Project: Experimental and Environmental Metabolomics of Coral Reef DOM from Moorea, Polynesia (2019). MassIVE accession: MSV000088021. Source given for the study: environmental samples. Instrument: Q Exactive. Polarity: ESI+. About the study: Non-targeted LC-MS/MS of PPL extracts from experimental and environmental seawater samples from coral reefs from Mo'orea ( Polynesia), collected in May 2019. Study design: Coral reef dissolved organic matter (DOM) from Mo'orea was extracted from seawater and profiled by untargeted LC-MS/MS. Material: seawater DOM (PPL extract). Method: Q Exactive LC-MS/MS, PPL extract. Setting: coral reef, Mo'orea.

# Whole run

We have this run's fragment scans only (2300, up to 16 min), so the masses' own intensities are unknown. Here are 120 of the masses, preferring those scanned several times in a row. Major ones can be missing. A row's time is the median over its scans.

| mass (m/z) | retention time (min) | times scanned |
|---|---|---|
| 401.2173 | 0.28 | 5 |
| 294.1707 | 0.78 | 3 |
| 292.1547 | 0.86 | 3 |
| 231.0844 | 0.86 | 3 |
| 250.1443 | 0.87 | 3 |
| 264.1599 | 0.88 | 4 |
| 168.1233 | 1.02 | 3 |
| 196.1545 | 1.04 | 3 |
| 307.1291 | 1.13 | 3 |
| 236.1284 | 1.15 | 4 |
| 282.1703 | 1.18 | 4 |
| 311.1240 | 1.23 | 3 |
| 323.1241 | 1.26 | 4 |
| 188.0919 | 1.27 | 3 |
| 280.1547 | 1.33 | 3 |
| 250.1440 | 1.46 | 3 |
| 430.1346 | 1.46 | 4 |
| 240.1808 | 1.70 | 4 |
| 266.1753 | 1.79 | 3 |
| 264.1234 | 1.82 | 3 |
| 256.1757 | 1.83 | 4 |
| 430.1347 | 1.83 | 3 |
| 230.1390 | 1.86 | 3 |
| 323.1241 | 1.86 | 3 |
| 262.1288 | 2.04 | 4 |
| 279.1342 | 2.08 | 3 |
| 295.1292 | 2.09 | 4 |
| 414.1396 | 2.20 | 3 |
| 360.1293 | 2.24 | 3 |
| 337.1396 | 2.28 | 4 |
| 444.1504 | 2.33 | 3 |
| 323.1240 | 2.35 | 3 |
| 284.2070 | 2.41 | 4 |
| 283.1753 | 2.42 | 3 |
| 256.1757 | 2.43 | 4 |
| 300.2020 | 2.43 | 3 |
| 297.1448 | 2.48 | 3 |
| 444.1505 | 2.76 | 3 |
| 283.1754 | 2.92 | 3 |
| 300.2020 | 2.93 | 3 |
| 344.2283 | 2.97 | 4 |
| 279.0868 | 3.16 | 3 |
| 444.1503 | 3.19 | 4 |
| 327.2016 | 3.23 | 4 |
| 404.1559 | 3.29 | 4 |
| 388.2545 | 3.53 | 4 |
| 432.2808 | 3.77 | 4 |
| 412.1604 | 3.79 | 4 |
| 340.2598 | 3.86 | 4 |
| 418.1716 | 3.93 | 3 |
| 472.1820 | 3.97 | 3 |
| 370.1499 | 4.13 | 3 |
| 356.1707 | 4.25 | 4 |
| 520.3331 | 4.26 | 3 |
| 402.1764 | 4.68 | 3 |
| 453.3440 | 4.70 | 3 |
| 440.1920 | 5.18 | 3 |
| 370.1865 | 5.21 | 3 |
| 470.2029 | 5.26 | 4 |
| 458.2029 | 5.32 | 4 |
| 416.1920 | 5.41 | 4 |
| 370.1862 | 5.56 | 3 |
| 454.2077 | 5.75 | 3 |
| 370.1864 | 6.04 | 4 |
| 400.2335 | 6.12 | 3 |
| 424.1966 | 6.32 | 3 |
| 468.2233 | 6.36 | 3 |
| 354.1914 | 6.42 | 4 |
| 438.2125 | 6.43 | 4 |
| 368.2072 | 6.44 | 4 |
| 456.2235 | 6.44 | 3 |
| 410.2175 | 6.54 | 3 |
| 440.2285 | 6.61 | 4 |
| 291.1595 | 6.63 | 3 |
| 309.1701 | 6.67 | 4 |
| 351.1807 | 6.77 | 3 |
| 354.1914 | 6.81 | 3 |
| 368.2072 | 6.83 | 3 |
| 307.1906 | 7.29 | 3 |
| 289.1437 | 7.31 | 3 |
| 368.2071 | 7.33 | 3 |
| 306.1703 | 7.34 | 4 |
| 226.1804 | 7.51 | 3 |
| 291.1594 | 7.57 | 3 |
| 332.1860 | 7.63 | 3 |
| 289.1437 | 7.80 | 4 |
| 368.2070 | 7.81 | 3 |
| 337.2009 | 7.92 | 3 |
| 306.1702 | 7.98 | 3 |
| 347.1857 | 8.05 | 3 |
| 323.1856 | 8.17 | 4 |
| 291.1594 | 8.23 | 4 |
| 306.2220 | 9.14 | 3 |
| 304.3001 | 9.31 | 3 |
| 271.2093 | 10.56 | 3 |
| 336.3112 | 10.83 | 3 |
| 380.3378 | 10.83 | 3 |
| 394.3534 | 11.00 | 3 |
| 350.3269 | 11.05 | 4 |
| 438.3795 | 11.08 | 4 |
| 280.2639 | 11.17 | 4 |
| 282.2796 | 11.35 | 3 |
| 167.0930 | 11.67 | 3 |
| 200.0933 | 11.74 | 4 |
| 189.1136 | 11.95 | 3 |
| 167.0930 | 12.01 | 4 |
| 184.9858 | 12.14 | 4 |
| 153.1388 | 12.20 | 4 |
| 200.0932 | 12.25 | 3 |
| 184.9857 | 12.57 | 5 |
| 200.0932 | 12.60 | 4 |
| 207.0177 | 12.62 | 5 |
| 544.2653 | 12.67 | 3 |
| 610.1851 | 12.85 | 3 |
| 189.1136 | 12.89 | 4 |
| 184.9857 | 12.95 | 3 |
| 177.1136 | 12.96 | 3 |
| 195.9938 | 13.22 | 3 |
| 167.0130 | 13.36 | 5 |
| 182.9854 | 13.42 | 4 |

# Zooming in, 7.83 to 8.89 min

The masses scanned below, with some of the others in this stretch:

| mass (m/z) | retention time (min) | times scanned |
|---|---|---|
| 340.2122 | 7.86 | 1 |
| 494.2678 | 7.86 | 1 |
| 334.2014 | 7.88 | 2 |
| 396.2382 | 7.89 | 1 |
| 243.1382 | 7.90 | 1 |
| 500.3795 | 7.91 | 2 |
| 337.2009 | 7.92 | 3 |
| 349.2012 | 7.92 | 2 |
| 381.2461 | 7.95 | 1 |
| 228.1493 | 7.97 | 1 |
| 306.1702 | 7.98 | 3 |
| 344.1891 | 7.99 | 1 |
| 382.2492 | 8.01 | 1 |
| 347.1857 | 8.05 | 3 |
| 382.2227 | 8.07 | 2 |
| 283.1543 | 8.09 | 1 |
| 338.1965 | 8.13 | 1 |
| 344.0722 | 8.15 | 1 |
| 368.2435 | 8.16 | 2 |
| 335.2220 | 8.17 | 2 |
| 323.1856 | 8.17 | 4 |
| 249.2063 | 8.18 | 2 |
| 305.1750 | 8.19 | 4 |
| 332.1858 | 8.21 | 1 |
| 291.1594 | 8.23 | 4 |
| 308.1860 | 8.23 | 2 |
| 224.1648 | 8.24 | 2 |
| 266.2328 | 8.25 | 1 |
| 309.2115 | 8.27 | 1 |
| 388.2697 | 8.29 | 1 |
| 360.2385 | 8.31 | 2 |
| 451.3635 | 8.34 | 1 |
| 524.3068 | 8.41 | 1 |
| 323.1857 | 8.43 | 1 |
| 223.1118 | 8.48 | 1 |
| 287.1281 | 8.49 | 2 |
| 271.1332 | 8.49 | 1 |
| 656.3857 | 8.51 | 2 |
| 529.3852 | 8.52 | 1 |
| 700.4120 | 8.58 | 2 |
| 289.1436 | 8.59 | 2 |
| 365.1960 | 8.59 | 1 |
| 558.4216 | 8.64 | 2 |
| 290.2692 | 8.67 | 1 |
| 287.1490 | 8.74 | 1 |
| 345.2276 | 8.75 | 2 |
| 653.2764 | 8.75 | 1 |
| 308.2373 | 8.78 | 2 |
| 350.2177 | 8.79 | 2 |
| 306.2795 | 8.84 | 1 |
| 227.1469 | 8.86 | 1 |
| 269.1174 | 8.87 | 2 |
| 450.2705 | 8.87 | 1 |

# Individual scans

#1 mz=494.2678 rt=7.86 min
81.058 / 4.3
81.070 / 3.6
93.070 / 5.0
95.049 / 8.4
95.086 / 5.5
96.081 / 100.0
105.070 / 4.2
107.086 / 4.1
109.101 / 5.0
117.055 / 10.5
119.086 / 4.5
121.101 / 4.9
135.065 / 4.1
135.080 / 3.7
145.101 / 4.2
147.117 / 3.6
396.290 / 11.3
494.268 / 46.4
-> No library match. Tentative formulas, best first: C26H41NO6P+ 0.18. Mass differences fit H3PO4 to 396.290. By mass alone: 117.055 C5H9O3+, 96.081 C6H10N+, 95.086 C7H11+, 95.049 C6H7O+, 93.070 C7H9+.

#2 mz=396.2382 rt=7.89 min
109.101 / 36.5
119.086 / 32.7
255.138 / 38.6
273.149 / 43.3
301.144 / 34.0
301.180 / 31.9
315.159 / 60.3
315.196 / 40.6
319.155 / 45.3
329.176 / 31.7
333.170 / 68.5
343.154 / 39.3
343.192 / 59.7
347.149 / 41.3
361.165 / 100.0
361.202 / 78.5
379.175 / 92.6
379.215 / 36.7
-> C21H34NO6+; most likely C21H30O6 as [M+NH4]+. No structure assigned.
Peaks: m/z 109.101 C8H13+; m/z 119.086 C9H11+; m/z 301.144 C18H21O4+; m/z 301.180 C19H25O3+; m/z 315.159 C19H23O4+; m/z 315.196 C20H27O3+; m/z 319.155 C18H23O5+; m/z 333.170 C19H25O5+; m/z 343.192 C21H27O4+ (2 H2O + NH3 lost); m/z 361.202 C21H29O5+ (H2O + NH3 lost)

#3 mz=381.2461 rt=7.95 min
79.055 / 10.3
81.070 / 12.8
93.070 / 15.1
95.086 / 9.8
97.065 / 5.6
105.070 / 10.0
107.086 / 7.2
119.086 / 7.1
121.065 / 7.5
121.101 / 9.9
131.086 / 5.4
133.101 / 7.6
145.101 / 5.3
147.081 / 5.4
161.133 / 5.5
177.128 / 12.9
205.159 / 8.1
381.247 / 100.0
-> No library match. Tentative formulas, best first: C22H37O3S+ 0.54. If C22H37O3S+: peaks explained: 205.159 C14H21O+, 177.128 C12H17O+, 161.133 C12H17+, 147.081 C10H11O+, 145.101 C11H13+, 133.101 C10H13+, 131.086 C10H11+, 121.101 C9H13+, 121.065 C8H9O+, 119.086 C9H11+, 107.086 C8H11+, 105.070 C8H9+, 97.065 C6H9O+, 95.086 C7H11+, 93.070 C7H9+, 81.070 C6H9+, 79.055 C6H7+.

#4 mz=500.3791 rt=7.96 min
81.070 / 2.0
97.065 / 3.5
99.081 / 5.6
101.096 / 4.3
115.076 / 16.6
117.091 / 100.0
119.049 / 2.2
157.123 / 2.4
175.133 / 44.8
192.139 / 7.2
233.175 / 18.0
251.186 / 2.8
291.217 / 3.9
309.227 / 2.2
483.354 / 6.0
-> [M+NH4]+ of C24H50O9, probably PPG (8), CC(O)COC(C)COC(C)COC(C)COC(C)COC(C)COC(C)COC(C)CO.
Candidates for C24H50O9 [M+NH4]+, with the chance of each: PPG (8), CC(O)COC(C)COC(C)COC(C)COC(C)COC(C)COC(C)COC(C)CO, p=0.76; OCCCOCCCOCCCOCCCOCCCOCCCOCCCOCCCO, p=0.05; CC(O)COC(C)COC(C)COC(C)COCC(C)OCC(C)OCC(C)OCC(C)O, p=0.04; something else, p=0.15
Peaks: m/z 99.081 C6H11O+; m/z 101.096 C6H13O+; m/z 115.076 C6H11O2+; m/z 117.091 C6H13O2+; m/z 175.133 C9H19O3+; m/z 192.139 C12H18NO+; m/z 233.175 C12H25O4+; m/z 483.354 C24H51O9+ (NH3 lost)

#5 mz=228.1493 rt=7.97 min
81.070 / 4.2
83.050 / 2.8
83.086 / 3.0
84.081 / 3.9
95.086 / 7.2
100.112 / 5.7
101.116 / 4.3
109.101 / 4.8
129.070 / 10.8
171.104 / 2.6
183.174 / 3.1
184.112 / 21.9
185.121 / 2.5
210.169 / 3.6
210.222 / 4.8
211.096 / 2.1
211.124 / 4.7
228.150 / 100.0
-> C14H18N3+; most likely C14H17N3 as [M+H]+. No structure assigned.
Peaks: m/z 81.070 C6H9+ (C8H9N3 lost); m/z 83.086 C6H11+ (C8H7N3 lost); m/z 84.081 C5H10N+ (C9H8N2 lost); m/z 95.086 C7H11+ (C7H7N3 lost); m/z 100.112 C6H14N+ (C8H4N2 lost); m/z 109.101 C8H13+ (C6H5N3 lost); m/z 129.070 C10H9+ (C4H9N3 lost); m/z 171.104 C12H13N+•; m/z 184.112 C13H14N+ (CH4N2 lost); m/z 185.121 C13H15N+•; m/z 211.124 C14H15N2+ (NH3 lost); m/z 228.150 C14H18N3+ (precursor)

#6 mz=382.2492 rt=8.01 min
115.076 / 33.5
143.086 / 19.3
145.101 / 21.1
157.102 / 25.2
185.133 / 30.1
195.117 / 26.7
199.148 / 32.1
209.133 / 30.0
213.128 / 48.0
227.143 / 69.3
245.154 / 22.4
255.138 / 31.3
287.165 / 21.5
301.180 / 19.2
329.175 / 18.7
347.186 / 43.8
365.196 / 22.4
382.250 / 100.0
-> Reads as calcium adduct ion (CaC17H39N2O3Na+).

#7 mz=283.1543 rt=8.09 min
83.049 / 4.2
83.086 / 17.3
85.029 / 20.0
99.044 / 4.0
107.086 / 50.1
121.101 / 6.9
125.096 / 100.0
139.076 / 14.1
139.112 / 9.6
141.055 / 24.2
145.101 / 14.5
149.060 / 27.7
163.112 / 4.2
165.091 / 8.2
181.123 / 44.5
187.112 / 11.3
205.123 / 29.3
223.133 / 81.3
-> C15H23O5+; most likely C15H22O5 as [M+H]+. No structure assigned.
Peaks: m/z 83.049 C5H7O+; m/z 83.086 C6H11+; m/z 85.029 C4H5O2+ (C11H18O3 lost); m/z 107.086 C8H11+ (C7H12O5 lost); m/z 121.101 C9H13+ (C6H10O5 lost); m/z 125.096 C8H13O+ (C7H10O4 lost); m/z 139.076 C8H11O2+ (C7H12O3 lost); m/z 139.112 C9H15O+ (C6H8O4 lost); m/z 141.055 C7H9O3+ (C8H14O2 lost); m/z 145.101 C11H13+ (C4H10O5 lost); m/z 149.060 C9H9O2+ (C6H14O3 lost); m/z 163.112 C11H15O+ (C4H8O4 lost); m/z 165.091 C10H13O2+ (C5H10O3 lost); m/z 181.123 C11H17O2+ (C4H6O3 lost); m/z 187.112 C13H15O+; m/z 205.123 C13H17O2+ (C2H6O3 lost); m/z 223.133 C13H19O3+ (C2H4O2 lost)

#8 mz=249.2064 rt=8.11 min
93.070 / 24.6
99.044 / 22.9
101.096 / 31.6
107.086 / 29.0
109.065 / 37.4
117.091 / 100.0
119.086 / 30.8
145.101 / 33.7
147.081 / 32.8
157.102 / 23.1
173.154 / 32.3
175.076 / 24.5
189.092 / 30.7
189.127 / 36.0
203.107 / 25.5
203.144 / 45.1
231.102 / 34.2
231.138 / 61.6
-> Best ion formula, uncertain: C13H29O4+. A better scan would help confirm this.

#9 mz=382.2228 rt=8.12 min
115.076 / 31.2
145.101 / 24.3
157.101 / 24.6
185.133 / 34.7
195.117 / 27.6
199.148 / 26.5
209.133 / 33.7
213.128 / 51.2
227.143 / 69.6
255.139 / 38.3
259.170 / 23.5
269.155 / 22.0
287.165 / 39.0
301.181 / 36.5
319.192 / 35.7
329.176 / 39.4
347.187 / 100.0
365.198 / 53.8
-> C20H32NO6+; most likely C20H28O6 as [M+NH4]+. No structure assigned.
Peaks: m/z 115.076 C6H11O2+; m/z 145.101 C11H13+; m/z 157.101 C12H13+; m/z 185.133 C14H17+ (C6H15NO6 lost); m/z 195.117 C15H15+; m/z 199.148 C15H19+ (C5H13NO6 lost); m/z 209.133 C16H17+; m/z 255.139 C17H19O2+; m/z 259.170 C17H23O2+ (C3H9NO4 lost); m/z 269.155 C18H21O2+; m/z 287.165 C18H23O3+

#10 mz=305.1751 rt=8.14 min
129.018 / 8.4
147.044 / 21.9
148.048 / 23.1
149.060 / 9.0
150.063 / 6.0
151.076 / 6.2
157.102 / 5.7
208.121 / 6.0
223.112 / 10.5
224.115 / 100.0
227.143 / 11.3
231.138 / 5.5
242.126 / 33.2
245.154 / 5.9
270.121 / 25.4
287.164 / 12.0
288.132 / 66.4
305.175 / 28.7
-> Ion formula C18H25O4+; adduct and structure open. A better scan would help confirm this. Much of the strong signal is not assigned to this ion.

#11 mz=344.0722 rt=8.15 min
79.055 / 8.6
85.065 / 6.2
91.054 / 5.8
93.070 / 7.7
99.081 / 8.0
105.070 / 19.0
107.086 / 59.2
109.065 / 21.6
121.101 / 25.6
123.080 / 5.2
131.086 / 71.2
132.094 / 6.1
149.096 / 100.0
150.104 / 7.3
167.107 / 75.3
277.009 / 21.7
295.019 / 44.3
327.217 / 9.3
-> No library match. Tentative formulas, best first: C15H19ClNO4S+ 0.11. By mass alone: 131.086 C10H11+, 123.080 C8H11O+, 121.101 C9H13+, 109.065 C7H9O+, 107.086 C8H11+, 105.070 C8H9+, 99.081 C6H11O+, 93.070 C7H9+, 91.054 C7H7+, 85.065 C5H9O+, 79.055 C6H7+.

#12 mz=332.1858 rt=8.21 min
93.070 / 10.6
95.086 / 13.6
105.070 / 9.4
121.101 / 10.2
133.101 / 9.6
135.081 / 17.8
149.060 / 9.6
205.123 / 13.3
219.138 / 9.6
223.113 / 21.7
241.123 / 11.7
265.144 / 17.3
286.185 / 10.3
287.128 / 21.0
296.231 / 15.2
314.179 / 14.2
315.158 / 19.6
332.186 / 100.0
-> Ion formula C19H26NO4+; adduct and structure open.
Peaks: m/z 93.070 C7H9+; m/z 95.086 C7H11+; m/z 105.070 C8H9+; m/z 121.101 C9H13+; m/z 133.101 C10H13+ (C9H13NO4 lost); m/z 135.081 C9H11O+ (C10H15NO3 lost); m/z 149.060 C9H9O2+ (C10H17NO2 lost); m/z 205.123 C13H17O2+ (C6H9NO2 lost); m/z 219.138 C14H19O2+ (C5H7NO2 lost); m/z 241.123 C16H17O2+ (C3H9NO2 lost); m/z 265.144 C15H21O4+ (C4H5N lost); m/z 287.128 C17H19O4+ (C2H7N lost); m/z 332.186 C19H26NO4+ (precursor)

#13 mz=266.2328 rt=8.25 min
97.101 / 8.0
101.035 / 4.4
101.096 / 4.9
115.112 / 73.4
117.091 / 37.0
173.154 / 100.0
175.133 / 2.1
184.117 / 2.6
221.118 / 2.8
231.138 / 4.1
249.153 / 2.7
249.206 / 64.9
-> [M+NH4]+ of C13H28O4, probably Tri(propylene glycol) butyl ether, CCCCOCC(C)OCC(C)OCC(C)O.
Candidates for C13H28O4 [M+NH4]+, with the chance of each: Tri(propylene glycol) butyl ether, CCCCOCC(C)OCC(C)OCC(C)O, p=0.70; 3-[3-(3-butoxypropoxy)propoxy]propan-1-ol, CCCCOCCCOCCCOCCCO, p=0.08; something else, p=0.22
Peaks: m/z 97.101 C7H13+; m/z 101.096 C6H13O+; m/z 115.112 C7H15O+; m/z 117.091 C6H13O2+; m/z 173.154 C10H21O2+; m/z 249.206 C13H29O4+ (NH3 lost)

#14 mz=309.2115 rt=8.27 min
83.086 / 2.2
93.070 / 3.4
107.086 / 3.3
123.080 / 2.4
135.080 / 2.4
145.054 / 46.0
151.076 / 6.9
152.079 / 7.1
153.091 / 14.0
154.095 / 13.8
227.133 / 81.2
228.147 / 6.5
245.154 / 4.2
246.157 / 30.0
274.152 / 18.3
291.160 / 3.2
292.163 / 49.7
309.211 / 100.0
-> Best ion formula, uncertain: C16H29N4S+.
Peaks: m/z 93.070 C7H9+; m/z 107.086 C8H11+; m/z 145.054 C4H9N4S+ (C12H20 lost); m/z 227.133 C10H19N4S+ (C6H10 lost); m/z 309.211 C16H29N4S+ (precursor)

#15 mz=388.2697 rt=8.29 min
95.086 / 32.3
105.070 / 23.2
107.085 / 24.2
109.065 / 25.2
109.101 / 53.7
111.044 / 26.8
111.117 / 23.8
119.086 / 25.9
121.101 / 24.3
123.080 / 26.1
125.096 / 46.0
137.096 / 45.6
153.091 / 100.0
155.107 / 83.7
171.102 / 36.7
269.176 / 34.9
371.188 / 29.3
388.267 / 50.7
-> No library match. Tentative formulas, best first: C20H38NO6+ 0.85. If C20H38NO6+: assigned product ions: 269.176 C15H25O4+, 171.102 C9H15O3+, 155.107 C9H15O2+, 153.091 C9H13O2+, 137.096 C9H13O+, 125.096 C8H13O+, 123.080 C8H11O+, 121.101 C9H13+, 119.086 C9H11+, 111.117 C8H15+, 111.044 C6H7O2+, 109.101 C8H13+, 109.065 C7H9O+, 107.085 C8H11+, 105.070 C8H9+, 95.086 C7H11+.

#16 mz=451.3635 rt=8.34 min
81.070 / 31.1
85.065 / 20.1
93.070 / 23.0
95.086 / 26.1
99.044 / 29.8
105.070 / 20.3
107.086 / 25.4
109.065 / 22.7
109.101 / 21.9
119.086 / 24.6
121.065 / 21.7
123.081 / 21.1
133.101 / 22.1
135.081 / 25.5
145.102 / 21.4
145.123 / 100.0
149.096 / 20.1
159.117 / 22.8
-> Best ion formula, uncertain: C24H51O7+. A better scan would help confirm this.
Peaks: m/z 81.070 C6H9+; m/z 85.065 C5H9O+; m/z 93.070 C7H9+; m/z 95.086 C7H11+; m/z 99.044 C5H7O2+; m/z 105.070 C8H9+; m/z 107.086 C8H11+; m/z 109.065 C7H9O+; m/z 109.101 C8H13+; m/z 119.086 C9H11+; m/z 121.065 C8H9O+; m/z 123.081 C8H11O+; m/z 133.101 C10H13+; m/z 135.081 C9H11O+; m/z 145.102 C11H13+; m/z 145.123 C8H17O2+; m/z 149.096 C10H13O+; m/z 159.117 C12H15+

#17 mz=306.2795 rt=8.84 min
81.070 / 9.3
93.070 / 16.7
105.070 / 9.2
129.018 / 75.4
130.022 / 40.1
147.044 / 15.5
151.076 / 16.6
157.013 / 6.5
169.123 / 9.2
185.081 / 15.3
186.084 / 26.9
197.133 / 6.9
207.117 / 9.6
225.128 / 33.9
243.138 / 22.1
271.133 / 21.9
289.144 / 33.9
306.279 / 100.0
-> Best ion formula, uncertain: C20H36NO+. A better scan would help confirm this. Much of the strong signal is not assigned to this ion.

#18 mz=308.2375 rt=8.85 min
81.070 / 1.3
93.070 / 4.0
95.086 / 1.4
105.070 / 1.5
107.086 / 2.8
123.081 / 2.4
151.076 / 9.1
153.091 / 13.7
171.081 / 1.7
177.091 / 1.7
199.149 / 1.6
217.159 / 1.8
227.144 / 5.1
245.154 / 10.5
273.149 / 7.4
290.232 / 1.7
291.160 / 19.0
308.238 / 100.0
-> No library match. Formula: undetermined. By mass alone: 107.086 C8H11+, 105.070 C8H9+, 95.086 C7H11+, 93.070 C7H9+, 81.070 C6H9+.

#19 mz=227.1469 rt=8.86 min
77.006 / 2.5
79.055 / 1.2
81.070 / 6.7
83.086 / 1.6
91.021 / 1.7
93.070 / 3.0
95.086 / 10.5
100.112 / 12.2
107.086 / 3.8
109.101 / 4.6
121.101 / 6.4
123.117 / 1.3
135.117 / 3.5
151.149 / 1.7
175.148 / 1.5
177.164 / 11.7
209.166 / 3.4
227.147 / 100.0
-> C13H23OS+; most likely C13H22OS as [M+H]+. No structure assigned.
Peaks: m/z 77.006 C2H5OS+ (C11H18 lost); m/z 79.055 C6H7+ (C7H16OS lost); m/z 81.070 C6H9+ (C7H14OS lost); m/z 83.086 C6H11+ (C7H12OS lost); m/z 91.021 C3H7OS+ (C10H16 lost); m/z 93.070 C7H9+ (C6H14OS lost); m/z 95.086 C7H11+ (C6H12OS lost); m/z 107.086 C8H11+ (C5H12OS lost); m/z 109.101 C8H13+ (C5H10OS lost); m/z 121.101 C9H13+ (C4H10OS lost); m/z 123.117 C9H15+ (C4H8OS lost); m/z 135.117 C10H15+ (C3H8OS lost); m/z 151.149 C11H19+ (C2H4OS lost); m/z 175.148 C13H19+; m/z 177.164 C13H21+ (H2OS lost); m/z 227.147 C13H23OS+ (precursor)

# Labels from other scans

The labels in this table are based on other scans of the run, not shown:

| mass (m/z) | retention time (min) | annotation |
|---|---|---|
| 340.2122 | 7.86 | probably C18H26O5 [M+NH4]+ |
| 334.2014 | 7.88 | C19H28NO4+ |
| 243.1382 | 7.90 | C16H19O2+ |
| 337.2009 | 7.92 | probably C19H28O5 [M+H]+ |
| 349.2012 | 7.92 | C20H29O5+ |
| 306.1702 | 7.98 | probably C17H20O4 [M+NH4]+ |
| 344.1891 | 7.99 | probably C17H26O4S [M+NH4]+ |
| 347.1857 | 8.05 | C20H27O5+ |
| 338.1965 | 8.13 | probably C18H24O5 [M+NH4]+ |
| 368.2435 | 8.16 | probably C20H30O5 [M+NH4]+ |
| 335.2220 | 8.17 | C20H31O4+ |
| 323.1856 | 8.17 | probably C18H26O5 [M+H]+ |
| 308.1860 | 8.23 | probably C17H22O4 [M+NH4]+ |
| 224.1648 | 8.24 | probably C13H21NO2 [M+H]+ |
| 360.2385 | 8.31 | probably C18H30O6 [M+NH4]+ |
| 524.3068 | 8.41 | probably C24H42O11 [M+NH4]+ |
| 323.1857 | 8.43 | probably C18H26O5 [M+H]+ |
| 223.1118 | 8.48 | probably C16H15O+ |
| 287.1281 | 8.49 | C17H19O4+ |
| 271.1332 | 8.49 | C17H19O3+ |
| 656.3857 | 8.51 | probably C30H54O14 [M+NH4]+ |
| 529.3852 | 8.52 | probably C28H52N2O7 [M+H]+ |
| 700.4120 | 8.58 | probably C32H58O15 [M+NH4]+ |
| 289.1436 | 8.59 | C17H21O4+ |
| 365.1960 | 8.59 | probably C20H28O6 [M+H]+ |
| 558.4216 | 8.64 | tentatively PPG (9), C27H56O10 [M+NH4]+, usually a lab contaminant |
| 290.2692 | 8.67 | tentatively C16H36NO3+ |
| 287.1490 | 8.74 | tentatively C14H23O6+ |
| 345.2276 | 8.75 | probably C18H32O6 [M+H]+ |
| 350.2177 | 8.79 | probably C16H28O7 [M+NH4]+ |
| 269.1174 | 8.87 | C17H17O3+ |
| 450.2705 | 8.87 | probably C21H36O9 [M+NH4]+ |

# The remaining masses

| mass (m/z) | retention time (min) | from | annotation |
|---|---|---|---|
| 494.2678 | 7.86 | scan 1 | unknown |
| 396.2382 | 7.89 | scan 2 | probably C21H30O6 [M+NH4]+ |
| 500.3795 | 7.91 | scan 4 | likely PPG (8), C24H50O9 [M+NH4]+, usually a lab contaminant |
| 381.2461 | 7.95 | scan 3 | unknown |
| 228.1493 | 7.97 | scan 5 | probably C14H17N3 [M+H]+ |
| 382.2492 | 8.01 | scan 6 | probably a calcium adduct ion |
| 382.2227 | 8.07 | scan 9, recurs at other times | probably C20H28O6 [M+NH4]+ (perhaps background, or a peak's tail) |
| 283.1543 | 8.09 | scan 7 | probably C15H22O5 [M+H]+ |
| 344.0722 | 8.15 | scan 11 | unknown |
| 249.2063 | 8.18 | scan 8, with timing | probably [M+H]+ of the molecule that gives 266.2328 (likely Tri(propylene glycol) butyl ether), usually a lab contaminant |
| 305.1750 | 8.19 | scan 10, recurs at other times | probably C18H25O4+ (the spectrum may be mixed) (perhaps background, or a peak's tail) |
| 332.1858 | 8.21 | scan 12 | C19H26NO4+ |
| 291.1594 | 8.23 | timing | probably [M+H]+ of the molecule that gives 308.1860 (C17H22O4) |
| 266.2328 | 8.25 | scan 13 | likely Tri(propylene glycol) butyl ether, C13H28O4 [M+NH4]+, usually a lab contaminant |
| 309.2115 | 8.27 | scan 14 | tentatively C16H29N4S+ |
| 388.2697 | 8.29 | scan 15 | unknown |
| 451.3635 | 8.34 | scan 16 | tentatively C24H51O7+ |
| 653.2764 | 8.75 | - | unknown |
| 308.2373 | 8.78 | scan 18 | unknown |
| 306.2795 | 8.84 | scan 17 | tentatively C20H36NO+ (the spectrum may be mixed) |
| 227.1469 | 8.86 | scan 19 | probably C13H22OS [M+H]+ |

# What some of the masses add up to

- At 8.23 min, 2 masses probably come from one molecule, C17H22O4: 308.1860 [M+NH4]+ and 291.1594 [M+H]+.
- At 8.25 min, 2 masses probably come from one molecule, likely Tri(propylene glycol) butyl ether (C13H28O4), usually a lab contaminant: 266.2328 [M+NH4]+ and 249.2063 [M+H]+.